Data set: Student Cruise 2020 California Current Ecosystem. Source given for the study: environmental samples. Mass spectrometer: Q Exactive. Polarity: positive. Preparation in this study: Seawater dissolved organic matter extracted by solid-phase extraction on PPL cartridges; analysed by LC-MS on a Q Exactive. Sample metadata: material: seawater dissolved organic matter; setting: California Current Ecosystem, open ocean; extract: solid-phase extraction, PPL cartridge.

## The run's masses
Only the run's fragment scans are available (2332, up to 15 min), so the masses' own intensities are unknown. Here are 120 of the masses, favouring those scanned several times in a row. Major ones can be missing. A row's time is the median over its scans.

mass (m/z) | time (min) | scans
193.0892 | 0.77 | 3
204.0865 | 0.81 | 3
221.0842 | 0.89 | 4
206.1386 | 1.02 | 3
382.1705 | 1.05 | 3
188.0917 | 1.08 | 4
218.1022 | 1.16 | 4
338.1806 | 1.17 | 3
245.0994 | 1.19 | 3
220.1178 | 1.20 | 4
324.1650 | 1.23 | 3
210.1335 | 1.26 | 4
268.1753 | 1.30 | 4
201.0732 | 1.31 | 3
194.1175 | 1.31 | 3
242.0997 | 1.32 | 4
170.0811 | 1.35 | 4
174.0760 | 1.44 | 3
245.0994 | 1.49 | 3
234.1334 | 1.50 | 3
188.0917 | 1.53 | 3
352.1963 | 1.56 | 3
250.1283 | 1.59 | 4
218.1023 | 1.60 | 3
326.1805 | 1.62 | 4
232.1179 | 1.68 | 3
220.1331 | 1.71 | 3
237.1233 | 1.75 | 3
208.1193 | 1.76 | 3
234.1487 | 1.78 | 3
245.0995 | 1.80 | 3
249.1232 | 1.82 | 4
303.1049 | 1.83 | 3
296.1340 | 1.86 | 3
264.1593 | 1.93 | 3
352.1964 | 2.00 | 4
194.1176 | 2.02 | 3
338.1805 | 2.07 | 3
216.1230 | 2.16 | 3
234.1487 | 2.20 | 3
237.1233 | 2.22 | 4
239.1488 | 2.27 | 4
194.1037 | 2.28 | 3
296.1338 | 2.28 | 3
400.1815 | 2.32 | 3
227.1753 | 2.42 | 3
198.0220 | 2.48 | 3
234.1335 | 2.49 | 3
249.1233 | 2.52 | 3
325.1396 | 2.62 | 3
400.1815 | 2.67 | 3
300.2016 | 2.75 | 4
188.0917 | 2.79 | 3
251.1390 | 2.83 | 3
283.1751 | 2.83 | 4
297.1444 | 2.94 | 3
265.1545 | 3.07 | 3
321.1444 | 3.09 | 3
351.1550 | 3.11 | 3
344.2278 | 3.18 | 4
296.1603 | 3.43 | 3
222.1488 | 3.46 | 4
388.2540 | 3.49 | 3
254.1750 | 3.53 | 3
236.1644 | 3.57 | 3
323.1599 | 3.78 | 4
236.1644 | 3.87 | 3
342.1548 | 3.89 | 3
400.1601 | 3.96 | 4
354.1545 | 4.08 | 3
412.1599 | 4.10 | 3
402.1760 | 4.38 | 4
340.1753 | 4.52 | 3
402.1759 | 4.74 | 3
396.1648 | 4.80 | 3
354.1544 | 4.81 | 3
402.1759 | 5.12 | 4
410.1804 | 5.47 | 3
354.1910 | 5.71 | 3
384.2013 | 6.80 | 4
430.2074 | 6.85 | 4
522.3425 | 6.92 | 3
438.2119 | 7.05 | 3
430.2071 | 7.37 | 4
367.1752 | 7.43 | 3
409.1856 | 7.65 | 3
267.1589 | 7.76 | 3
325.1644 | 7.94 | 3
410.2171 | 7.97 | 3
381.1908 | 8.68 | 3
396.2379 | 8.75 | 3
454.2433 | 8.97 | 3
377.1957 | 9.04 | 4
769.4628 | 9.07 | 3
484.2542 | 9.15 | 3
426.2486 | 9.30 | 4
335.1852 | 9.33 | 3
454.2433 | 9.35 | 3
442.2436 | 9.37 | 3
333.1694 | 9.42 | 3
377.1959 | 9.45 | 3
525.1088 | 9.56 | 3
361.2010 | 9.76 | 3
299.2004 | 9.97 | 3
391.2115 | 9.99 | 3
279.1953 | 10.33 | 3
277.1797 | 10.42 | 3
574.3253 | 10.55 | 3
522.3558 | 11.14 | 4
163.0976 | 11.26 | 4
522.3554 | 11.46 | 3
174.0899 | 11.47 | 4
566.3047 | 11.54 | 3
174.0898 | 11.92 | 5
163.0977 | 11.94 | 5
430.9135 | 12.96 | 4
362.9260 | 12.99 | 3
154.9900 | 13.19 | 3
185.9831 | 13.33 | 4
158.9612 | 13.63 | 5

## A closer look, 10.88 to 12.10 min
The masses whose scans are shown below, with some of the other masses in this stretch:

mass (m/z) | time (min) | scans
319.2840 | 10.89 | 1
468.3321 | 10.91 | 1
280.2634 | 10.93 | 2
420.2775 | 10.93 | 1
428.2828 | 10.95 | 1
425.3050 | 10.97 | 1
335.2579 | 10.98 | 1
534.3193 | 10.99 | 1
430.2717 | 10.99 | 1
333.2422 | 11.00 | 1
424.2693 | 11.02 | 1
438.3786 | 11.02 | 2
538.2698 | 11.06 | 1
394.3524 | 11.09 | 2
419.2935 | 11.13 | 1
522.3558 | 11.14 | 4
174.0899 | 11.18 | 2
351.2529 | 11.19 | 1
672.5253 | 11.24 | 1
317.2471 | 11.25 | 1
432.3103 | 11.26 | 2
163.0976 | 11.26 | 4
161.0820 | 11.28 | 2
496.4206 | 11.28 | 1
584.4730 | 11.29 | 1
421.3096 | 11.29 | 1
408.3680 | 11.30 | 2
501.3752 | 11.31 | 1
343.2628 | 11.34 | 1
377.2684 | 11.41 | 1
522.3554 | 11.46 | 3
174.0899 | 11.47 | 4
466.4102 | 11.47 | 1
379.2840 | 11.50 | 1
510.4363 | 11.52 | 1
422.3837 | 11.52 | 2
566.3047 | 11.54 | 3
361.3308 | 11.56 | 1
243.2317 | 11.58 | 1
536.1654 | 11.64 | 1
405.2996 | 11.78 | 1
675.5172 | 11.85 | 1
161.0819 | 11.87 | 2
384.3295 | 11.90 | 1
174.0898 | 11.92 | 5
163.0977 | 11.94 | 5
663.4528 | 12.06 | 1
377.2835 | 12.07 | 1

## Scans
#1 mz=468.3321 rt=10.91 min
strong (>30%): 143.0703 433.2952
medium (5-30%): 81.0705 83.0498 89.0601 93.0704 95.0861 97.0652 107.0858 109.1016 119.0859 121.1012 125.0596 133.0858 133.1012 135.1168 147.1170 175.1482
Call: Composition C26H46NO6+; not identified further. Estimated probability 0.99.
Annotated peaks:
m/z 433.2952 C26H41O5+ loss of H2O + NH3
m/z 175.1482 C13H19+
m/z 147.1170 C11H15+
m/z 143.0703 C7H11O3+
m/z 135.1168 C10H15+
m/z 133.1012 C10H13+
m/z 125.0596 C7H9O2+
m/z 121.1012 C9H13+
m/z 119.0859 C9H11+
m/z 109.1016 C8H13+
m/z 107.0858 C8H11+
m/z 97.0652 C6H9O+
m/z 95.0861 C7H11+
m/z 93.0704 C7H9+
m/z 83.0498 C5H7O+
m/z 81.0705 C6H9+

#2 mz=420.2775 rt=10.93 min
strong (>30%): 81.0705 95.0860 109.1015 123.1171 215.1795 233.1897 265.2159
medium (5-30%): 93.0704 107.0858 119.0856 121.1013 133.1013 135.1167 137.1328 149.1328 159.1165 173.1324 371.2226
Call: Ion C21H42NO5S+, likely [M+NH4]+ of C21H38O5S; structure open. Estimated probability 0.90.
Annotated peaks:
m/z 215.1795 C16H23+
m/z 173.1324 C13H17+
m/z 159.1165 C12H15+
m/z 149.1328 C11H17+
m/z 137.1328 C10H17+
m/z 135.1167 C10H15+
m/z 133.1013 C10H13+
m/z 123.1171 C9H15+
m/z 121.1013 C9H13+
m/z 119.0856 C9H11+
m/z 109.1015 C8H13+
m/z 107.0858 C8H11+
m/z 95.0860 C7H11+
m/z 93.0704 C7H9+
m/z 81.0705 C6H9+

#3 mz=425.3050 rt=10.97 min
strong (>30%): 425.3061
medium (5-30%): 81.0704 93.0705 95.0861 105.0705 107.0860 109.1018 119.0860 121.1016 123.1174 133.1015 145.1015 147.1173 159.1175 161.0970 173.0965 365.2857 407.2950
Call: Composition C28H41O3+; not identified further. Estimated probability 0.98.
Annotated peaks:
m/z 425.3061 precursor
m/z 407.2950 C28H39O2+ loss of H2O
m/z 365.2857 C26H37O+ loss of C2H4O2
m/z 173.0965 C12H13O+
m/z 161.0970 C11H13O+
m/z 159.1175 C12H15+
m/z 147.1173 C11H15+
m/z 145.1015 C11H13+
m/z 133.1015 C10H13+
m/z 123.1174 C9H15+
m/z 121.1016 C9H13+
m/z 119.0860 C9H11+
m/z 109.1018 C8H13+
m/z 107.0860 C8H11+
m/z 105.0705 C8H9+
m/z 95.0861 C7H11+
m/z 93.0705 C7H9+
m/z 81.0704 C6H9+

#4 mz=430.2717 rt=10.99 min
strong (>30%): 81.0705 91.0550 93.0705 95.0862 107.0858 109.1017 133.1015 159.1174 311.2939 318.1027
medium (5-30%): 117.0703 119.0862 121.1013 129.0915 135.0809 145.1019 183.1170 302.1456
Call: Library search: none. No formula scored well. Fragments with one fitting formula: 159.1174 C12H15+, 145.1019 C11H13+, 135.0809 C9H11O+, 133.1015 C10H13+, 129.0915 C7H13O2+, 121.1013 C9H13+, 119.0862 C9H11+, 117.0703 C9H9+, 109.1017 C8H13+, 107.0858 C8H11+, 95.0862 C7H11+, 93.0705 C7H9+, 91.0550 C7H7+, 81.0705 C6H9+. Possible markers: 91.0550 (benzyl or tropylium).

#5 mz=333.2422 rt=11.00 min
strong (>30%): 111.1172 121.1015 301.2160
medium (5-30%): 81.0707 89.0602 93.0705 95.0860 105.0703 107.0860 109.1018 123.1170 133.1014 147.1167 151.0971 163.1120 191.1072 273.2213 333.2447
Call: Composition C21H33O3+; not identified further. Estimated probability 1.00.
Annotated peaks:
m/z 333.2447 precursor
m/z 301.2160 C20H29O2+ loss of CH4O
m/z 273.2213 C19H29O+ loss of C2H4O2
m/z 191.1072 C12H15O2+
m/z 163.1120 C11H15O+
m/z 147.1167 C11H15+
m/z 133.1014 C10H13+
m/z 123.1170 C9H15+
m/z 121.1015 C9H13+
m/z 111.1172 C8H15+
m/z 109.1018 C8H13+
m/z 107.0860 C8H11+
m/z 105.0703 C8H9+
m/z 95.0860 C7H11+
m/z 93.0705 C7H9+
m/z 81.0707 C6H9+

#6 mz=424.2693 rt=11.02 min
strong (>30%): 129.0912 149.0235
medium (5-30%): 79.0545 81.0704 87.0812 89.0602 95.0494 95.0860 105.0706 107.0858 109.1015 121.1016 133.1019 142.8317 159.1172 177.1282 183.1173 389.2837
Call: Composition C23H38NO6+; not identified further. Estimated probability 0.96.
Annotated peaks:
m/z 183.1173 C14H15+
m/z 177.1282 C12H17O+
m/z 159.1172 C12H15+
m/z 149.0235 C8H5O3+
m/z 133.1019 C10H13+
m/z 129.0912 C7H13O2+
m/z 121.1016 C9H13+
m/z 109.1015 C8H13+
m/z 107.0858 C8H11+
m/z 105.0706 C8H9+
m/z 95.0860 C7H11+
m/z 95.0494 C6H7O+
m/z 87.0812 C5H11O+
m/z 81.0704 C6H9+
m/z 79.0545 C6H7+

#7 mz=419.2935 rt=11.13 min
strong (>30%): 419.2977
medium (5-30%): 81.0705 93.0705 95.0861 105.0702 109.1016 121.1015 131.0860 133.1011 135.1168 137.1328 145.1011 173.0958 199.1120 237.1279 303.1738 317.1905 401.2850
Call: Tentative composition C29H39O2+. Estimated probability 0.57.
Annotated peaks:
m/z 419.2977 precursor
m/z 401.2850 C29H37O+ loss of H2O
m/z 317.1905 C23H25O+
m/z 237.1279 C17H17O+
m/z 199.1120 C14H15O+
m/z 173.0958 C12H13O+
m/z 145.1011 C11H13+
m/z 137.1328 C10H17+
m/z 135.1168 C10H15+
m/z 133.1011 C10H13+
m/z 131.0860 C10H11+
m/z 121.1015 C9H13+
m/z 109.1016 C8H13+
m/z 105.0702 C8H9+
m/z 95.0861 C7H11+
m/z 93.0705 C7H9+
m/z 81.0705 C6H9+

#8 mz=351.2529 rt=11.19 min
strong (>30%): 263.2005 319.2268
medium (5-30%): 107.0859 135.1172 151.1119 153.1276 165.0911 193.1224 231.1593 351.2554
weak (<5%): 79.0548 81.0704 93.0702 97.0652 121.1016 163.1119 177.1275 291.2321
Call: Ion C21H35O4+, likely [M+H]+ of C21H34O4; structure open. Estimated probability 0.90.
Annotated peaks:
m/z 351.2554 precursor
m/z 319.2268 C20H31O3+ loss of CH4O
m/z 263.2005 C17H27O2+ loss of C4H8O2
m/z 231.1593 C12H23O4+
m/z 193.1224 C12H17O2+
m/z 177.1275 C12H17O+
m/z 165.0911 C10H13O2+
m/z 163.1119 C11H15O+
m/z 153.1276 C10H17O+
m/z 151.1119 C10H15O+
m/z 135.1172 C10H15+
m/z 107.0859 C8H11+
m/z 93.0702 C7H9+

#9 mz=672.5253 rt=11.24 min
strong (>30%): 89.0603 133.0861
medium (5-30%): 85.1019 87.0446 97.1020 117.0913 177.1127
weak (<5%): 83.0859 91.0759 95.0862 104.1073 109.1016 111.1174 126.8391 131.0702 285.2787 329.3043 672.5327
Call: Ion C34H74NO11+, likely [M+NH4]+ of C34H70O11; structure open. Estimated probability 0.97. Class: Organooxygen compounds.
Annotated peaks:
m/z 672.5327 precursor
m/z 177.1127 C8H17O4+
m/z 133.0861 C6H13O3+
m/z 131.0702 C6H11O3+
m/z 117.0913 C6H13O2+
m/z 111.1174 C8H15+
m/z 97.1020 C7H13+
m/z 89.0603 C4H9O2+
m/z 87.0446 C4H7O2+
m/z 85.1019 C6H13+
m/z 83.0859 C6H11+
Chance of each structure for C34H70O11 [M+NH4]+:
0.50 CCCCCCCCCCCCCCOCCOCCOCCOCCOCCOCCOCCOCCOCCOCCO
0.50 something else

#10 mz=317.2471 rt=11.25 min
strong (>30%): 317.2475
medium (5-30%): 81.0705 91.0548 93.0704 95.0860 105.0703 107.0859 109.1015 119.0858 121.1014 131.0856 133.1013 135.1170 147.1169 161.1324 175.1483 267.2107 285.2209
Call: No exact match. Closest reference: FA 20:5 ethyl ester ([M+H]+ 331.2632), shifted by -14.0157 (-CH2). Likely C21H32O2, observed as [M+H]+. Probably one CH2 fewer (demethylated form or lower homolog); the site is not known.
Annotated peaks:
m/z 317.2475 precursor
m/z 267.2107 C20H27+
m/z 175.1483 C13H19+
m/z 161.1324 C12H17+
m/z 147.1169 C11H15+
m/z 135.1170 C10H15+
m/z 133.1013 C10H13+
m/z 131.0856 C10H11+
m/z 121.1014 C9H13+
m/z 119.0858 C9H11+
m/z 109.1015 C8H13+
m/z 107.0859 C8H11+
m/z 105.0703 C8H9+
m/z 95.0860 C7H11+
m/z 93.0704 C7H9+
m/z 91.0548 C7H7+
m/z 81.0705 C6H9+

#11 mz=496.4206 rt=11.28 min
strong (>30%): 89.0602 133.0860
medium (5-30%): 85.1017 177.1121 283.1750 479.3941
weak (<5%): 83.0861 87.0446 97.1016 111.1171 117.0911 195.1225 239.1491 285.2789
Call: Tentatively 3,6,9,12,15,18-Hexaoxadotriacontan-1-ol, CCCCCCCCCCCCCCOCCOCCOCCOCCOCCOCCO or a related isomer (C26H54O7, [M+NH4]+). Estimated probability 0.59. Class: Organooxygen compounds.
Annotated peaks:
m/z 479.3941 C26H55O7+ loss of NH3
m/z 283.1750 C12H27O7+
m/z 97.1016 C7H13+
m/z 85.1017 C6H13+
m/z 83.0861 C6H11+

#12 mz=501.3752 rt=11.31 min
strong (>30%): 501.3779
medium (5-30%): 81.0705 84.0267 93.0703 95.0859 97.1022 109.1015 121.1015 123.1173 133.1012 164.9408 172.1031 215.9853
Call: Comes out with scan 11, and the two masses fit one molecule, C26H54O7, as [M+NH4]+ there and [M+Na]+ here. The ion is then C26H54NaO7+.
Annotated peaks:
m/z 501.3779 precursor
m/z 133.1012 C10H13+
m/z 123.1173 C9H15+
m/z 121.1015 C9H13+
m/z 109.1015 C8H13+
m/z 97.1022 C7H13+
m/z 95.0859 C7H11+
m/z 93.0703 C7H9+
m/z 81.0705 C6H9+

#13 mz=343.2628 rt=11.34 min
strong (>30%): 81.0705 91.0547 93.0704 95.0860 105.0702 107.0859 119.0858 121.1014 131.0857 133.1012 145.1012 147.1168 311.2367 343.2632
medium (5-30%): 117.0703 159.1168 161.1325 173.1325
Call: Level 3: related to FA 22:6, with +CH2 (+14.0157 Da). Formula C23H34O2, [M+H]+. Likely change: one more CH2 (methylated form or homolog). The scaffold is a hypothesis.
Annotated peaks:
m/z 343.2632 precursor
m/z 311.2367 C22H31O+ loss of CH4O
m/z 173.1325 C13H17+
m/z 161.1325 C12H17+
m/z 159.1168 C12H15+
m/z 147.1168 C11H15+
m/z 145.1012 C11H13+
m/z 133.1012 C10H13+
m/z 131.0857 C10H11+
m/z 121.1014 C9H13+
m/z 119.0858 C9H11+
m/z 117.0703 C9H9+
m/z 107.0859 C8H11+
m/z 105.0702 C8H9+
m/z 95.0860 C7H11+
m/z 93.0704 C7H9+
m/z 91.0547 C7H7+
m/z 81.0705 C6H9+

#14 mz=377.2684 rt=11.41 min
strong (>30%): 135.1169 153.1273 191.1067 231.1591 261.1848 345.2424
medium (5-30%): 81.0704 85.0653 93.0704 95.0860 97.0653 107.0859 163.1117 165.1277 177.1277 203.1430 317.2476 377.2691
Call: Composition C23H37O4+; not identified further. Estimated probability 0.99.
Annotated peaks:
m/z 377.2691 precursor
m/z 345.2424 C22H33O3+ loss of CH4O
m/z 317.2476 C21H33O2+ loss of C2H4O2
m/z 261.1848 C17H25O2+
m/z 231.1591 C12H23O4+
m/z 203.1430 C14H19O+
m/z 191.1067 C12H15O2+
m/z 177.1277 C12H17O+
m/z 165.1277 C11H17O+
m/z 163.1117 C11H15O+
m/z 153.1273 C10H17O+
m/z 135.1169 C10H15+
m/z 107.0859 C8H11+
m/z 97.0653 C6H9O+
m/z 95.0860 C7H11+
m/z 93.0704 C7H9+
m/z 85.0653 C5H9O+
m/z 81.0704 C6H9+

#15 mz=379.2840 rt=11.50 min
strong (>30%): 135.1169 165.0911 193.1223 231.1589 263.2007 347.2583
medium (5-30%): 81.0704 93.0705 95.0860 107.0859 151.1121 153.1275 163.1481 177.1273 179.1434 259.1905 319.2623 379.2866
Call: Composition C23H39O4+; not identified further. Estimated probability 0.97.
Annotated peaks:
m/z 379.2866 precursor
m/z 347.2583 C22H35O3+ loss of CH4O
m/z 263.2007 C17H27O2+
m/z 259.1905 C14H27O4+
m/z 231.1589 C12H23O4+
m/z 193.1223 C12H17O2+
m/z 179.1434 C12H19O+
m/z 177.1273 C12H17O+
m/z 165.0911 C10H13O2+
m/z 163.1481 C12H19+
m/z 153.1275 C10H17O+
m/z 151.1121 C10H15O+
m/z 135.1169 C10H15+
m/z 107.0859 C8H11+
m/z 95.0860 C7H11+
m/z 93.0705 C7H9+
m/z 81.0704 C6H9+

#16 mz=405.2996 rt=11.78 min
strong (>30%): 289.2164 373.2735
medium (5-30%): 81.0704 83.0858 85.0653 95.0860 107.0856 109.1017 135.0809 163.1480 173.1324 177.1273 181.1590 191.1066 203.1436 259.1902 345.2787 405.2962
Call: Composition C25H41O4+; not identified further. Estimated probability 0.97.
Annotated peaks:
m/z 373.2735 C24H37O3+ loss of CH4O
m/z 345.2787 C23H37O2+ loss of C2H4O2
m/z 289.2164 C19H29O2+
m/z 259.1902 C14H27O4+
m/z 203.1436 C14H19O+
m/z 191.1066 C12H15O2+
m/z 181.1590 C12H21O+
m/z 177.1273 C12H17O+
m/z 173.1324 C13H17+
m/z 163.1480 C12H19+
m/z 135.0809 C9H11O+
m/z 109.1017 C8H13+
m/z 107.0856 C8H11+
m/z 95.0860 C7H11+
m/z 85.0653 C5H9O+
m/z 83.0858 C6H11+
m/z 81.0704 C6H9+

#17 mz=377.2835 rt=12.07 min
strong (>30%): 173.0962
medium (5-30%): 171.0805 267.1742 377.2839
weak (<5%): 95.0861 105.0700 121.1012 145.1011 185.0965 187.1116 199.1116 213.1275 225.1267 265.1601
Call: Composition C27H37O+; not identified further. Estimated probability 0.99. Class: Steroids and steroid derivatives.
Annotated peaks:
m/z 377.2839 precursor
m/z 267.1742 C19H23O+
m/z 173.0962 C12H13O+
m/z 171.0805 C12H11O+

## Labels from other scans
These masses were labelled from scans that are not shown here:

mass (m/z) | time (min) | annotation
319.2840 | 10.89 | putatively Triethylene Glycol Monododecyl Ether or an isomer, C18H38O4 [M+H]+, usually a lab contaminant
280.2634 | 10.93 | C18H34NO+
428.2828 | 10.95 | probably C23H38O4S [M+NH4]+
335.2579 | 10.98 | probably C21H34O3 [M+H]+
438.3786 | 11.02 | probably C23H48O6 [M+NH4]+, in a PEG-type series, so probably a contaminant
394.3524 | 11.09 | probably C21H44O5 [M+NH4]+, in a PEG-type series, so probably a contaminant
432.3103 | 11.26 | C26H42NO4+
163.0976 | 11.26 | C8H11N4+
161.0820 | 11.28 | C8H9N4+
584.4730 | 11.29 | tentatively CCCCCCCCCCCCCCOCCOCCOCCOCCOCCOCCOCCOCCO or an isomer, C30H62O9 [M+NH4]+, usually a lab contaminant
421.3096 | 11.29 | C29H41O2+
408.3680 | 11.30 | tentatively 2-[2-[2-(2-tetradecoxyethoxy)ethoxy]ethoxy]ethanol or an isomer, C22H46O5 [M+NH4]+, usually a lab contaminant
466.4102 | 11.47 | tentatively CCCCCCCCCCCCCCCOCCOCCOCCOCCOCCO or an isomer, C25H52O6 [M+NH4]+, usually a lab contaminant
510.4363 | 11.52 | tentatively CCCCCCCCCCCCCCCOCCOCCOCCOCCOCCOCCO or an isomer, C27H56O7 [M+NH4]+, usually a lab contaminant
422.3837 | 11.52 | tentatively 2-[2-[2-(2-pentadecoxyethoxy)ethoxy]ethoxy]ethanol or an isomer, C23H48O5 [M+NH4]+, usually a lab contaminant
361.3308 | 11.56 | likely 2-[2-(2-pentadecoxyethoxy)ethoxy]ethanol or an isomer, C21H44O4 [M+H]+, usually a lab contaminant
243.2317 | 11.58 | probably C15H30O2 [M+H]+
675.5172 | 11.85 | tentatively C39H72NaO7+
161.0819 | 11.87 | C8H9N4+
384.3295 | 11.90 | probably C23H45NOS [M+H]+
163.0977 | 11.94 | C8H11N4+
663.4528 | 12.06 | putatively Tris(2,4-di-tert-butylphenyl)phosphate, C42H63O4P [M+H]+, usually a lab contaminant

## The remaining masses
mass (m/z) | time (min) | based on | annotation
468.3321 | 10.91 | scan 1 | C26H46NO6+
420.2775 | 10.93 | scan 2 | probably C21H38O5S [M+NH4]+
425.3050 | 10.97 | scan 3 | C28H41O3+
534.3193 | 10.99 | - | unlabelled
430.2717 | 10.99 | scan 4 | unlabelled
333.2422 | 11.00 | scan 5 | C21H33O3+
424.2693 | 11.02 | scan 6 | C23H38NO6+
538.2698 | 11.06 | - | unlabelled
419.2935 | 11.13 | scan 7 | tentatively C29H39O2+
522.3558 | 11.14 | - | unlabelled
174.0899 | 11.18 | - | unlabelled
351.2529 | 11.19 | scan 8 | probably C21H34O4 [M+H]+
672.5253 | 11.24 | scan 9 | probably C34H70O11 [M+NH4]+
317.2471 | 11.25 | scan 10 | probably C21H32O2 [M+H]+
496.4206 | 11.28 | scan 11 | tentatively 3,6,9,12,15,18-Hexaoxadotriacontan-1-ol or an isomer, C26H54O7 [M+NH4]+, usually a lab contaminant
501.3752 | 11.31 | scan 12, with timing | probably [M+Na]+ of the molecule that gives 496.4206 (tentatively 3,6,9,12,15,18-Hexaoxadotriacontan-1-ol or an isomer), usually a lab contaminant
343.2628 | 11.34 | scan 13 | probably C23H34O2 [M+H]+
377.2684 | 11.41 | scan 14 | C23H37O4+
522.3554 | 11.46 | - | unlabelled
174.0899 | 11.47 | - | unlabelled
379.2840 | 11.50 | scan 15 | C23H39O4+
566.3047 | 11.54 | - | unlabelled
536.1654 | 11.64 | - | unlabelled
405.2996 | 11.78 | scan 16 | C25H41O4+
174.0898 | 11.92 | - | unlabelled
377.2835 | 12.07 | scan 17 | C27H37O+

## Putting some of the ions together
- At 11.28 min, 2 masses probably come from one molecule, tentatively 3,6,9,12,15,18-Hexaoxadotriacontan-1-ol or an isomer (C26H54O7), usually a lab contaminant: 496.4206 [M+NH4]+ and 501.3752 [M+Na]+.